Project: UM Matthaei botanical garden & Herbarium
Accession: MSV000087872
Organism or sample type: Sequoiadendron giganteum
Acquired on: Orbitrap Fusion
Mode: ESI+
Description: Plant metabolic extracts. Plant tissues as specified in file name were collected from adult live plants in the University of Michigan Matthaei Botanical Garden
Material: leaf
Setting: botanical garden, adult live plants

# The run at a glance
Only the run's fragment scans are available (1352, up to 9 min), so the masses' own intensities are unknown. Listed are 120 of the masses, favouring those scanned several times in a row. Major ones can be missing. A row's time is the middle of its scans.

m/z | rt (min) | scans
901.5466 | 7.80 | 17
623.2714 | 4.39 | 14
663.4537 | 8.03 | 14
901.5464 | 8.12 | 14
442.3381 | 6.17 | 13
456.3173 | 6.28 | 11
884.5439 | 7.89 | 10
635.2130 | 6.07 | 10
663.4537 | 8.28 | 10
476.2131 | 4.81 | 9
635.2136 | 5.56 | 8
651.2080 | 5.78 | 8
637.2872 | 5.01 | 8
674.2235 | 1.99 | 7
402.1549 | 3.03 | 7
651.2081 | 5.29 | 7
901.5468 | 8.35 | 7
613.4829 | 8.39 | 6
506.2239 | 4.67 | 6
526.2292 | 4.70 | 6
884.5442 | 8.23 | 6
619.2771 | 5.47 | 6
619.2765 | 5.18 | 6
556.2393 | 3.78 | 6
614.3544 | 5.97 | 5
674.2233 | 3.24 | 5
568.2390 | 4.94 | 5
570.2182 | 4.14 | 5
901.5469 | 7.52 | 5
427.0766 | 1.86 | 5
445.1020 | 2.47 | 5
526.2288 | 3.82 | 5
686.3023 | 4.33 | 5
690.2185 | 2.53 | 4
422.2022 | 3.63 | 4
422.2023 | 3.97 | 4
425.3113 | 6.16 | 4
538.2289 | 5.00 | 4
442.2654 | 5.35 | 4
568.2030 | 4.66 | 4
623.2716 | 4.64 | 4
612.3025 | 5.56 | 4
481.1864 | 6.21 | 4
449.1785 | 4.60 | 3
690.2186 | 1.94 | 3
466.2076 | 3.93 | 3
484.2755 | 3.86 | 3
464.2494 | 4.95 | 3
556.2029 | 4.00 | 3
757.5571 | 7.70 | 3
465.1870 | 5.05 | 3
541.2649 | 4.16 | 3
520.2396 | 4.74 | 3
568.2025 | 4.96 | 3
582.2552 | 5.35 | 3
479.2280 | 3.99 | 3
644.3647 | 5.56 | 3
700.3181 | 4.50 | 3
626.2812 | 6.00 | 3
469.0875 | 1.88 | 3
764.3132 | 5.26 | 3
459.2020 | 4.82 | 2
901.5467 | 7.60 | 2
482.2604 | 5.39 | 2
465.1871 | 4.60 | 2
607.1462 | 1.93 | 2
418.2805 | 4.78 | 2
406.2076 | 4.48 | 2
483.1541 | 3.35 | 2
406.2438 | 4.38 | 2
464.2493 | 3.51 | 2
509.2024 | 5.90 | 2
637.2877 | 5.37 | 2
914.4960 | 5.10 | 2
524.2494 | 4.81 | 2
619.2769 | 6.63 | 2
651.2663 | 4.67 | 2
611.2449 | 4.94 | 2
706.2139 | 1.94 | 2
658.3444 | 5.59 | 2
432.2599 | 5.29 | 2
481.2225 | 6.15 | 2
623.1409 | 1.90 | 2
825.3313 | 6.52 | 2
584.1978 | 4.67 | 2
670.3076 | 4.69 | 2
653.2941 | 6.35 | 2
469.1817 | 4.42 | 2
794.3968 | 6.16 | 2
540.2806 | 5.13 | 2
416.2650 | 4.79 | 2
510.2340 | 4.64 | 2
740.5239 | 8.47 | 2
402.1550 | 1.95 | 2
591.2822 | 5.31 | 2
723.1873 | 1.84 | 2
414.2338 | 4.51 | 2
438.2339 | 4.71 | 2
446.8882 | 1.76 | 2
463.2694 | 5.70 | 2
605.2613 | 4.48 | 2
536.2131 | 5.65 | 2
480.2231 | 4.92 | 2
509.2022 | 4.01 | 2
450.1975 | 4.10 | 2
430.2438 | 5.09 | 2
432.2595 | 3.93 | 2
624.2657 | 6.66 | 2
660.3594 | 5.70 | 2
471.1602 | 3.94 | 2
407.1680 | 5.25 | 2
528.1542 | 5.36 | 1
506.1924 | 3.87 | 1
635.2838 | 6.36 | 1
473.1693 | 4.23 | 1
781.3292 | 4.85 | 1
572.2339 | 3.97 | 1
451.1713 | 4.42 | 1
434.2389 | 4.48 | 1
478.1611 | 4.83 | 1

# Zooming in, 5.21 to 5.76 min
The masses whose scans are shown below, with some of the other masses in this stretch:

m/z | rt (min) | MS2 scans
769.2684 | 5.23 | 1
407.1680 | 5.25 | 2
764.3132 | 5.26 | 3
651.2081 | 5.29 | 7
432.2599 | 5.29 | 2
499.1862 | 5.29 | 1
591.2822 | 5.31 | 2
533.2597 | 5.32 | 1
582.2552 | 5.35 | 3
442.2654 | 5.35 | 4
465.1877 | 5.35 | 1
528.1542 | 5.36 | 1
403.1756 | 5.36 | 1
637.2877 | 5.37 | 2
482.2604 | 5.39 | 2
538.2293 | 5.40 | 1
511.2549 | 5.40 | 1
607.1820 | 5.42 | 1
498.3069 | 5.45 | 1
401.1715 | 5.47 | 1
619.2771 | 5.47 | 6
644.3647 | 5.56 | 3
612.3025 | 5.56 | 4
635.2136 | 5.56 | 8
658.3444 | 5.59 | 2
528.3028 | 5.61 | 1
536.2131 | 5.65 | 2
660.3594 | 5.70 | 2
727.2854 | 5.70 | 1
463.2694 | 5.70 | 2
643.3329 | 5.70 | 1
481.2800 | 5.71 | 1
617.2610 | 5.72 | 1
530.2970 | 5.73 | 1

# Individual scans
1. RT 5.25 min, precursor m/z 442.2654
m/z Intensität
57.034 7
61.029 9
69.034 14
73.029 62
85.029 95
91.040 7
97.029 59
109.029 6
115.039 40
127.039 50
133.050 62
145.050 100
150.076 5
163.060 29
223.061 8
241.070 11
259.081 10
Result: Level 2: 2-octoxy-6-[[(2S,3R,4S,5R)-3,4,5-trihydroxyoxan-2-yl]oxymethyl]oxane-3,4,5-triol | C19H36O10 | [M+NH4]+ | CCCCCCCCOC1OC(COC2OCC(O)C(O)C2O)C(O)C(O)C1O No standard was run, so an isomer is possible. Compound class: Fatty Acyls.
Peaks:
- m/z 241.070 C11H13O6+
- m/z 223.061 C11H11O5+
- m/z 163.060 C6H11O5+
- m/z 150.076 C5H12NO4+
- m/z 145.050 C6H9O4+
- m/z 133.050 C5H9O4+
- m/z 127.039 C6H7O3+
- m/z 115.039 C5H7O3+
- m/z 109.029 C6H5O2+
- m/z 97.029 C5H5O2+
- m/z 91.040 C3H7O3+
- m/z 85.029 C4H5O2+
- m/z 73.029 C3H5O2+
- m/z 69.034 C4H5O+
- m/z 61.029 C2H5O2+
- m/z 57.034 C3H5O+

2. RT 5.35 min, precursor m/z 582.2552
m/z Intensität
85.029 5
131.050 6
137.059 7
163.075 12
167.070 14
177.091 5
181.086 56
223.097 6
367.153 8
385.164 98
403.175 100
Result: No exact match. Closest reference: Styraxlignolide f, COc1ccc(CC2C(=O)OCC2Cc2ccc(OC3OC(CO)C(O)C(O)C3O)c(OC)c2)cc1OC ([M+NH4]+ 552.2439), shifted by +30.0106 (+CH2O). Likely C28H36O12, observed as [M+NH4]+. The scaffold is a hypothesis.
Peaks:
- m/z 403.175 C22H27O7+
- m/z 385.164 C22H25O6+
- m/z 181.086 C10H13O3+
- m/z 177.091 C11H13O2+
- m/z 167.070 C9H11O3+
- m/z 137.059 C8H9O2+
- m/z 85.029 C4H5O2+

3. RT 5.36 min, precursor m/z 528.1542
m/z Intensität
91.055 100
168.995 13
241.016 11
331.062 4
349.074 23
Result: Formula candidates: C23H30NO11S+ 0.84. Under C23H30NO11S+: peaks explained: 349.074 C17H17O6S+, 331.062 C20H11O5+, 241.016 C10H9O5S+, 168.995 C7H5O3S+, 91.055 C7H7+.

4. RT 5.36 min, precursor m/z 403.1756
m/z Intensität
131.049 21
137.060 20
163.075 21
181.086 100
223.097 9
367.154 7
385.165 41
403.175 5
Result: Ion formula C22H27O7+; adduct and structure open. Class: Furanoid lignans.
Peaks:
- m/z 403.175 precursor
- m/z 385.165 C22H25O6+ (loss of H2O)
- m/z 367.154 C22H23O5+ (loss of 2 H2O)
- m/z 223.097 C12H15O4+
- m/z 181.086 C10H13O3+
- m/z 163.075 C10H11O2+
- m/z 137.060 C8H9O2+
- m/z 131.049 C9H7O+

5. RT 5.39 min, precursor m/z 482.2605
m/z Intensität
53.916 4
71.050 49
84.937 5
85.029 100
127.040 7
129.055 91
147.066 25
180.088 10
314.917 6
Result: C21H40NO11+; most likely C21H36O11 as [M+NH4]+. No structure assigned.
Peaks:
- m/z 147.066 C6H11O4+
- m/z 129.055 C6H9O3+
- m/z 127.040 C6H7O3+
- m/z 85.029 C4H5O2+
- m/z 71.050 C4H7O+

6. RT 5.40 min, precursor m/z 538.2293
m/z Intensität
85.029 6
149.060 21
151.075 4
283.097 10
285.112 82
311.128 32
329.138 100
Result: [M+NH4]+ of C26H32O11; a weak lead is COc1cc(CCCO)cc2c1OC(c1ccc3c(c1)OCO3)C2COC1OC(CO)C(O)C(O)C1O or something close to it. Class: 2-arylbenzofuran flavonoids.
Possible structures for C26H32O11 [M+NH4]+ (probability):
- COc1cc(CCCO)cc2c1OC(c1ccc3c(c1)OCO3)C2COC1OC(CO)C(O)C(O)C1O: 0.32
- not listed: 0.68
Peaks:
- m/z 329.138 C19H21O5+
- m/z 311.128 C19H19O4+
- m/z 285.112 C17H17O4+
- m/z 283.097 C17H15O4+
- m/z 151.075 C9H11O2+
- m/z 149.060 C9H9O2+
- m/z 85.029 C4H5O2+

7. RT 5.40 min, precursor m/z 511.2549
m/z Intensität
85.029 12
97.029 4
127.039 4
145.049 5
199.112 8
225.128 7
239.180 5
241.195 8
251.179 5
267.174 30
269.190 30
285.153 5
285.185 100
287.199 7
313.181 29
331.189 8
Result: Tentative composition C26H39O10+.
Possible structures (probability):
- Canavalioside, CC1(C(=O)O)CCCC2(C)C1C(O)C(O)C13CC(O)(CCC21)C(O)(COC1OC(CO)C(O)C(O)C1O)C3 as [M+H-2H2O]+: 0.11
- C=CC1(C)C=C(C(=O)OC2OC(CO)C(O)C(O)C2O)C2(CC1)OC(=O)C1C(C)(C)CCC(O)C12C as [M+H]+: 0.03
- not listed: 0.86
Peaks:
- m/z 313.181 C20H25O3+
- m/z 285.185 C19H25O2+
- m/z 269.190 C19H25O+
- m/z 267.174 C19H23O+
- m/z 251.179 C19H23+
- m/z 241.195 C18H25+
- m/z 239.180 C18H23+
- m/z 225.128 C16H17O+
- m/z 199.112 C14H15O+
- m/z 145.049 C6H9O4+
- m/z 127.039 C6H7O3+
- m/z 97.029 C5H5O2+
- m/z 85.029 C4H5O2+

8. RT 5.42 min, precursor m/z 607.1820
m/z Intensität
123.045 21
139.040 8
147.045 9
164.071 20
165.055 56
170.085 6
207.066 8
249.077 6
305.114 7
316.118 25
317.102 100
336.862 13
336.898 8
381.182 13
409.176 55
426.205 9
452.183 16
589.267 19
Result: C32H31O12+; most likely C32H30O12 as [M+H]+. No structure assigned. Class: Flavonoids. A better scan would help confirm this.
Possible structures for C32H30O12 [M+H]+ (probability):
- CC(c1c(O)cc(O)c2c1OC(c1ccc(O)c(O)c1)C(O)C2)c1c(O)cc(O)c2c1OC(c1ccc(O)c(O)c1)C(O)C2: 0.28
- CC(c1c(O)cc2c(c1O)CC(O)C(c1ccc(O)c(O)c1)O2)c1c(O)cc(O)c2c1OC(c1ccc(O)c(O)c1)C(O)C2: 0.13
- CCc1c(O)cc(O)c2c1OC(c1ccc(O)c(O)c1)C(O)C2c1c(O)cc(O)c2c1OC(c1ccc(O)c(O)c1)C(O)C2: 0.11
- Cc1c(O)c(Cc2c(O)cc(O)c3c2OC(c2ccc(O)c(O)c2)C(O)C3)c(O)c2c1OC(c1ccc(O)c(O)c1)C(O)C2: 0.04
- not listed: 0.44
Peaks:
- m/z 452.183 C26H28O7+•
- m/z 317.102 C17H17O6+
- m/z 249.077 C13H13O5+
- m/z 207.066 C11H11O4+
- m/z 165.055 C9H9O3+
- m/z 147.045 C9H7O2+
- m/z 139.040 C7H7O3+
- m/z 123.045 C7H7O2+

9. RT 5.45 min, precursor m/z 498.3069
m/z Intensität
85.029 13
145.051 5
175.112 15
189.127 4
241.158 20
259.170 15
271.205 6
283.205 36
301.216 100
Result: C26H44NO8+; most likely C26H40O8 as [M+NH4]+. No structure assigned. Class: Prenol lipids.
Peaks:
- m/z 301.216 C20H29O2+
- m/z 271.205 C19H27O+
- m/z 259.170 C17H23O2+
- m/z 189.127 C13H17O+
- m/z 175.112 C12H15O+
- m/z 145.051 C6H9O4+
- m/z 85.029 C4H5O2+

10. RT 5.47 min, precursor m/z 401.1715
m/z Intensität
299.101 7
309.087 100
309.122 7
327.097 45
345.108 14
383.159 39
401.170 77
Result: C21H25N2O6+; most likely C21H24N2O6 as [M+H]+. No structure assigned.

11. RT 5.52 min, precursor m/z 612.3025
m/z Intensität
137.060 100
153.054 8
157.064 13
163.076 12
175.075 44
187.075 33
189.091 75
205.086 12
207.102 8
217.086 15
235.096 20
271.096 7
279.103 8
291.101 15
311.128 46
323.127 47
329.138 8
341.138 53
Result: C30H46NO12+; most likely C30H42O12 as [M+NH4]+. No structure assigned.
Possible structures for C30H42O12 [M+NH4]+ (probability):
- CCCCOC(c1ccc(O)c(OC)c1)C1COC(c2ccc(O)c(OC)c2)C1COC1OC(CO)C(O)C(O)C1O: 0.34
- CCCCOC(c1ccc(O)c(OC)c1)C1COC(c2ccc(OC3OC(CO)C(O)C(O)C3O)c(OC)c2)C1CO (in silico): 0.05
- not listed: 0.61
Peaks:
- m/z 329.138 C19H21O5+
- m/z 323.127 C20H19O4+
- m/z 311.128 C19H19O4+
- m/z 291.101 C19H15O3+
- m/z 279.103 C18H15O3+
- m/z 271.096 C16H15O4+
- m/z 235.096 C13H15O4+
- m/z 217.086 C13H13O3+
- m/z 207.102 C12H15O3+
- m/z 205.086 C12H13O3+
- m/z 189.091 C12H13O2+
- m/z 187.075 C12H11O2+
- m/z 175.075 C11H11O2+
- m/z 163.076 C10H11O2+
- m/z 157.064 C11H9O+
- m/z 153.054 C8H9O3+
- m/z 137.060 C8H9O2+

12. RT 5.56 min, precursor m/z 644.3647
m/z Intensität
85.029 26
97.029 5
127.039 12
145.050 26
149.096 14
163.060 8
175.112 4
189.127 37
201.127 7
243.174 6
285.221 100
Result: C32H54NO12+; most likely C32H50O12 as [M+NH4]+. No structure assigned. Class: Prenol lipids.
Possible structures for C32H50O12 [M+NH4]+ (probability):
- CC(C)c1cc2c(cc1OC1OC(CO)C(O)C(O)C1OC1OC(CO)C(O)C(O)C1O)C1(C)CCC(O)C(C)(C)C1CC2: 0.11
- not listed: 0.89
Peaks:
- m/z 285.221 C20H29O+
- m/z 243.174 C17H23O+
- m/z 201.127 C14H17O+
- m/z 189.127 C13H17O+
- m/z 175.112 C12H15O+
- m/z 163.060 C6H11O5+
- m/z 149.096 C10H13O+
- m/z 145.050 C6H9O4+
- m/z 127.039 C6H7O3+
- m/z 97.029 C5H5O2+
- m/z 85.029 C4H5O2+

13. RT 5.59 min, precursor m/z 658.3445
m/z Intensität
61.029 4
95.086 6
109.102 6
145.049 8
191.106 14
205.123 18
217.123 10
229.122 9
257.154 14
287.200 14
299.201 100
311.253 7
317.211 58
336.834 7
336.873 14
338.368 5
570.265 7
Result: C32H52NO13+; most likely C32H48O13 as [M+NH4]+. No structure assigned.
Peaks:
- m/z 317.211 C20H29O3+
- m/z 299.201 C20H27O2+
- m/z 287.200 C19H27O2+
- m/z 257.154 C17H21O2+
- m/z 229.122 C15H17O2+
- m/z 217.123 C14H17O2+
- m/z 205.123 C13H17O2+
- m/z 191.106 C12H15O2+
- m/z 145.049 C6H9O4+
- m/z 109.102 C8H13+
- m/z 95.086 C7H11+
- m/z 61.029 C2H5O2+

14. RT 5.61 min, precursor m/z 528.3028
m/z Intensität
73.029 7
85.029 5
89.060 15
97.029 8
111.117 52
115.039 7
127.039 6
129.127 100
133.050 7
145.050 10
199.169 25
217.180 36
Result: C23H46NO12+; most likely C23H42O12 as [M+NH4]+. No structure assigned. Class: Fatty Acyls.
Peaks:
- m/z 217.180 C12H25O3+
- m/z 199.169 C12H23O2+
- m/z 145.050 C6H9O4+
- m/z 133.050 C5H9O4+
- m/z 129.127 C8H17O+
- m/z 127.039 C6H7O3+
- m/z 115.039 C5H7O3+
- m/z 111.117 C8H15+
- m/z 97.029 C5H5O2+
- m/z 89.060 C4H9O2+
- m/z 85.029 C4H5O2+
- m/z 73.029 C3H5O2+

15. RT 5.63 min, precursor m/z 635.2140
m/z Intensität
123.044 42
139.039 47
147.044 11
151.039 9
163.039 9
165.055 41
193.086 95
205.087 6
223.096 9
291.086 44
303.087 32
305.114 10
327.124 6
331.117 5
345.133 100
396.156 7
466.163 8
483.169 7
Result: C34H35O12+; most likely C34H34O12 as [M+H]+. No structure assigned. Class: Flavonoids.
Peaks:
- m/z 345.133 C19H21O6+
- m/z 327.124 C19H19O5+
- m/z 303.087 C16H15O6+
- m/z 291.086 C15H15O6+
- m/z 205.087 C12H13O3+
- m/z 193.086 C11H13O3+
- m/z 165.055 C9H9O3+
- m/z 163.039 C9H7O3+
- m/z 151.039 C8H7O3+
- m/z 147.044 C9H7O2+
- m/z 139.039 C7H7O3+
- m/z 123.044 C7H7O2+

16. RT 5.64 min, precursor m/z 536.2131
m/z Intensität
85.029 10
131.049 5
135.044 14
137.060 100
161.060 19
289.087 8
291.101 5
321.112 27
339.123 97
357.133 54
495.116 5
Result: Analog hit: Styraxlignolide f | COc1ccc(CC2C(=O)OCC2Cc2ccc(OC3OC(CO)C(O)C(O)C3O)c(OC)c2)cc1OC | [M+NH4]+ | delta -16.0313 | -CH4. So [M+NH4]+ of C26H30O11. Treat the relationship as a lead only.
Peaks:
- m/z 357.133 C20H21O6+
- m/z 339.123 C20H19O5+
- m/z 289.087 C19H13O3+
- m/z 161.060 C10H9O2+
- m/z 137.060 C8H9O2+
- m/z 135.044 C8H7O2+
- m/z 131.049 C9H7O+
- m/z 85.029 C4H5O2+

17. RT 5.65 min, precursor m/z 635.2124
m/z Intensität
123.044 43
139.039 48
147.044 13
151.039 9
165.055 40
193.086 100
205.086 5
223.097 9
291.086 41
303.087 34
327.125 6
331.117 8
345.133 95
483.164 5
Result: C34H35O12+; most likely C34H34O12 as [M+H]+. No structure assigned. Class: Flavonoids.
Peaks:
- m/z 483.164 C26H27O9+
- m/z 345.133 C19H21O6+
- m/z 331.117 C18H19O6+
- m/z 303.087 C16H15O6+
- m/z 291.086 C15H15O6+
- m/z 223.097 C12H15O4+
- m/z 205.086 C12H13O3+
- m/z 193.086 C11H13O3+
- m/z 165.055 C9H9O3+
- m/z 151.039 C8H7O3+
- m/z 147.044 C9H7O2+
- m/z 139.039 C7H7O3+
- m/z 123.044 C7H7O2+

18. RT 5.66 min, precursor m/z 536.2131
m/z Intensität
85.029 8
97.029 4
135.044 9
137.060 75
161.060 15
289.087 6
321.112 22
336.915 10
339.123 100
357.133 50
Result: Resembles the [M+NH4]+ spectrum of Styraxlignolide f (COc1ccc(CC2C(=O)OCC2Cc2ccc(OC3OC(CO)C(O)C(O)C3O)c(OC)c2)cc1OC, m/z 552.2439); the precursor differs by -CH4. Formula C26H30O11, [M+NH4]+. The formula is firmer than the structure.
Peaks:
- m/z 357.133 C20H21O6+
- m/z 339.123 C20H19O5+
- m/z 289.087 C19H13O3+
- m/z 161.060 C10H9O2+
- m/z 137.060 C8H9O2+
- m/z 135.044 C8H7O2+
- m/z 97.029 C5H5O2+
- m/z 85.029 C4H5O2+

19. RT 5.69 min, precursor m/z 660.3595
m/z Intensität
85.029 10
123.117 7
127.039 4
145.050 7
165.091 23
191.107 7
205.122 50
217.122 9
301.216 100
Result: C32H54NO13+; most likely C32H50O13 as [M+NH4]+. No structure assigned. Class: Prenol lipids.
Peaks:
- m/z 301.216 C20H29O2+
- m/z 217.122 C14H17O2+
- m/z 205.122 C13H17O2+
- m/z 191.107 C12H15O2+
- m/z 165.091 C10H13O2+
- m/z 145.050 C6H9O4+
- m/z 127.039 C6H7O3+
- m/z 123.117 C9H15+
- m/z 85.029 C4H5O2+

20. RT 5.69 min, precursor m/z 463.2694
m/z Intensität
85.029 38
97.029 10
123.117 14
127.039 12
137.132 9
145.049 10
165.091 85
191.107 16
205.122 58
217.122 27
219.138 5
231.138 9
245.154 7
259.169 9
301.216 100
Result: Ion formula C26H39O7+; adduct and structure open. Class: Prenol lipids.
Peaks:
- m/z 301.216 C20H29O2+
- m/z 259.169 C17H23O2+
- m/z 245.154 C16H21O2+
- m/z 231.138 C15H19O2+
- m/z 219.138 C14H19O2+
- m/z 217.122 C14H17O2+
- m/z 205.122 C13H17O2+
- m/z 191.107 C12H15O2+
- m/z 165.091 C10H13O2+
- m/z 145.049 C6H9O4+
- m/z 137.132 C10H17+
- m/z 127.039 C6H7O3+
- m/z 123.117 C9H15+
- m/z 97.029 C5H5O2+
- m/z 85.029 C4H5O2+

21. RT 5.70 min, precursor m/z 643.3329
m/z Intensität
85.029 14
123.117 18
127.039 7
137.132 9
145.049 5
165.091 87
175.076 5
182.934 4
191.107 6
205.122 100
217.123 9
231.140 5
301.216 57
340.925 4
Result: Appears at about the same time as scan 19, and the two masses fit one molecule, C32H50O13, as [M+NH4]+ there and [M+H]+ here. That would make the ion C32H51O13+.
Peaks:
- m/z 301.216 C20H29O2+
- m/z 217.123 C14H17O2+
- m/z 205.122 C13H17O2+
- m/z 191.107 C12H15O2+
- m/z 175.076 C11H11O2+
- m/z 165.091 C10H13O2+
- m/z 145.049 C6H9O4+
- m/z 137.132 C10H17+
- m/z 127.039 C6H7O3+
- m/z 123.117 C9H15+
- m/z 85.029 C4H5O2+

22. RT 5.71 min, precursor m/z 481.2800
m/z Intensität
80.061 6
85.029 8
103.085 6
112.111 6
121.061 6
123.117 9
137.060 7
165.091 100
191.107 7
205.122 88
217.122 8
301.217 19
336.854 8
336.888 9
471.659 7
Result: Tentative composition C26H41O8+. A better scan would help confirm this.
Peaks:
- m/z 301.217 C20H29O2+
- m/z 217.122 C14H17O2+
- m/z 205.122 C13H17O2+
- m/z 191.107 C12H15O2+
- m/z 165.091 C10H13O2+
- m/z 137.060 C8H9O2+
- m/z 123.117 C9H15+
- m/z 85.029 C4H5O2+

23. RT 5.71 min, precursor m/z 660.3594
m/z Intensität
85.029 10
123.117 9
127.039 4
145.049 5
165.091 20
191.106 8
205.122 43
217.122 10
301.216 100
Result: C32H54NO13+; most likely C32H50O13 as [M+NH4]+. No structure assigned. Class: Prenol lipids.
Peaks:
- m/z 301.216 C20H29O2+
- m/z 217.122 C14H17O2+
- m/z 205.122 C13H17O2+
- m/z 191.106 C12H15O2+
- m/z 165.091 C10H13O2+
- m/z 145.049 C6H9O4+
- m/z 127.039 C6H7O3+
- m/z 123.117 C9H15+
- m/z 85.029 C4H5O2+

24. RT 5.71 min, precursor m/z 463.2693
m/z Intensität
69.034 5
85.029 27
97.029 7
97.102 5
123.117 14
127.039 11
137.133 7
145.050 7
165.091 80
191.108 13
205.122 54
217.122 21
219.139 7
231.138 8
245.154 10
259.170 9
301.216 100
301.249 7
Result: Ion formula C26H39O7+; adduct and structure open. Class: Prenol lipids.
Peaks:
- m/z 301.216 C20H29O2+
- m/z 259.170 C17H23O2+
- m/z 245.154 C16H21O2+
- m/z 231.138 C15H19O2+
- m/z 217.122 C14H17O2+
- m/z 205.122 C13H17O2+
- m/z 191.108 C12H15O2+
- m/z 165.091 C10H13O2+
- m/z 145.050 C6H9O4+
- m/z 137.133 C10H17+
- m/z 127.039 C6H7O3+
- m/z 123.117 C9H15+
- m/z 97.102 C7H13+
- m/z 97.029 C5H5O2+
- m/z 85.029 C4H5O2+
- m/z 69.034 C4H5O+

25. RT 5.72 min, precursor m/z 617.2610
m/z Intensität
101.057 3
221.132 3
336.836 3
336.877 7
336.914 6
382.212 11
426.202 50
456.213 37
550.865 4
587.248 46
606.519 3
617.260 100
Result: No confident match or formula.

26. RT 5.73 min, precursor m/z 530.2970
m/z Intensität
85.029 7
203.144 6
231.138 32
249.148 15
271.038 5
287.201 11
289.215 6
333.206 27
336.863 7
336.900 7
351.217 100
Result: C26H44NO10+; most likely C26H40O10 as [M+NH4]+. No structure assigned.
Peaks:
- m/z 351.217 C20H31O5+
- m/z 333.206 C20H29O4+
- m/z 287.201 C19H27O2+
- m/z 249.148 C15H21O3+
- m/z 231.138 C15H19O2+
- m/z 85.029 C4H5O2+

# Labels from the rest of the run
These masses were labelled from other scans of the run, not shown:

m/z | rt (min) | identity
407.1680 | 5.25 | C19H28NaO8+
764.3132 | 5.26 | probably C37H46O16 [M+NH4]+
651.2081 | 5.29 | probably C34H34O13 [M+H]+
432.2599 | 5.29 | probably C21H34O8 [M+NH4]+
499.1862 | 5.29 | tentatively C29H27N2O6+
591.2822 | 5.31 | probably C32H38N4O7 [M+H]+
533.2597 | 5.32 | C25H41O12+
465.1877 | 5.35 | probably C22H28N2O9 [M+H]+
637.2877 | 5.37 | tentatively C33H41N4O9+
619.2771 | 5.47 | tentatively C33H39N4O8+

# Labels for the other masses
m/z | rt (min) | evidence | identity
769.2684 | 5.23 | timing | probably [M+Na]+ of the molecule that gives 764.3132 (C37H46O16)
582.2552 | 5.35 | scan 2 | probably C28H36O12 [M+NH4]+
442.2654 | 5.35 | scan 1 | putatively 2-octoxy-6-[[(2S,3R,4S,5R)-3,4,5-trihydroxyoxan-2-yl]oxymethyl]oxane-3,4,5-triol or an isomer, C19H36O10 [M+NH4]+
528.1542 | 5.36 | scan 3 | unknown
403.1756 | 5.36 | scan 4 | C22H27O7+
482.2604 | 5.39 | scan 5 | probably C21H36O11 [M+NH4]+
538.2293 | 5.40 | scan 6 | tentatively COc1cc(CCCO)cc2c1OC(c1ccc3c(c1)OCO3)C2COC1OC(CO)C(O)C(O)C1O or an isomer, C26H32O11 [M+NH4]+
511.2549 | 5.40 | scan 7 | tentatively C26H39O10+
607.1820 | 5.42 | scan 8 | probably C32H30O12 [M+H]+
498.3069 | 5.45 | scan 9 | probably C26H40O8 [M+NH4]+
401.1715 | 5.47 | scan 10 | probably C21H24N2O6 [M+H]+
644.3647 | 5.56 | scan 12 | probably C32H50O12 [M+NH4]+
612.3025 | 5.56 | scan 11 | probably C30H42O12 [M+NH4]+
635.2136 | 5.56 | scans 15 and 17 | probably C34H34O12 [M+H]+
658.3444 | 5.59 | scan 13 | probably C32H48O13 [M+NH4]+
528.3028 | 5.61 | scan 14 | probably C23H42O12 [M+NH4]+
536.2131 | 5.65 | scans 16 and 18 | probably C26H30O11 [M+NH4]+
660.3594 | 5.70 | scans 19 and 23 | probably C32H50O13 [M+NH4]+
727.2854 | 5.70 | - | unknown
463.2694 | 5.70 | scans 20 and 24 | C26H39O7+
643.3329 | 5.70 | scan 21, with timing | probably [M+H]+ of the molecule that gives 660.3594 (C32H50O13)
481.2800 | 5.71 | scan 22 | tentatively C26H41O8+
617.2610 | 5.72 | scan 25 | unknown
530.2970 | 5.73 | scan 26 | probably C26H40O10 [M+NH4]+

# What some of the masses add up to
- At 5.26 min, 2 masses probably come from one molecule, C37H46O16: 764.3132 [M+NH4]+ and 769.2684 [M+Na]+.
- At 5.70 min, 2 masses probably come from one molecule, C32H50O13: 660.3594 [M+NH4]+ and 643.3329 [M+H]+.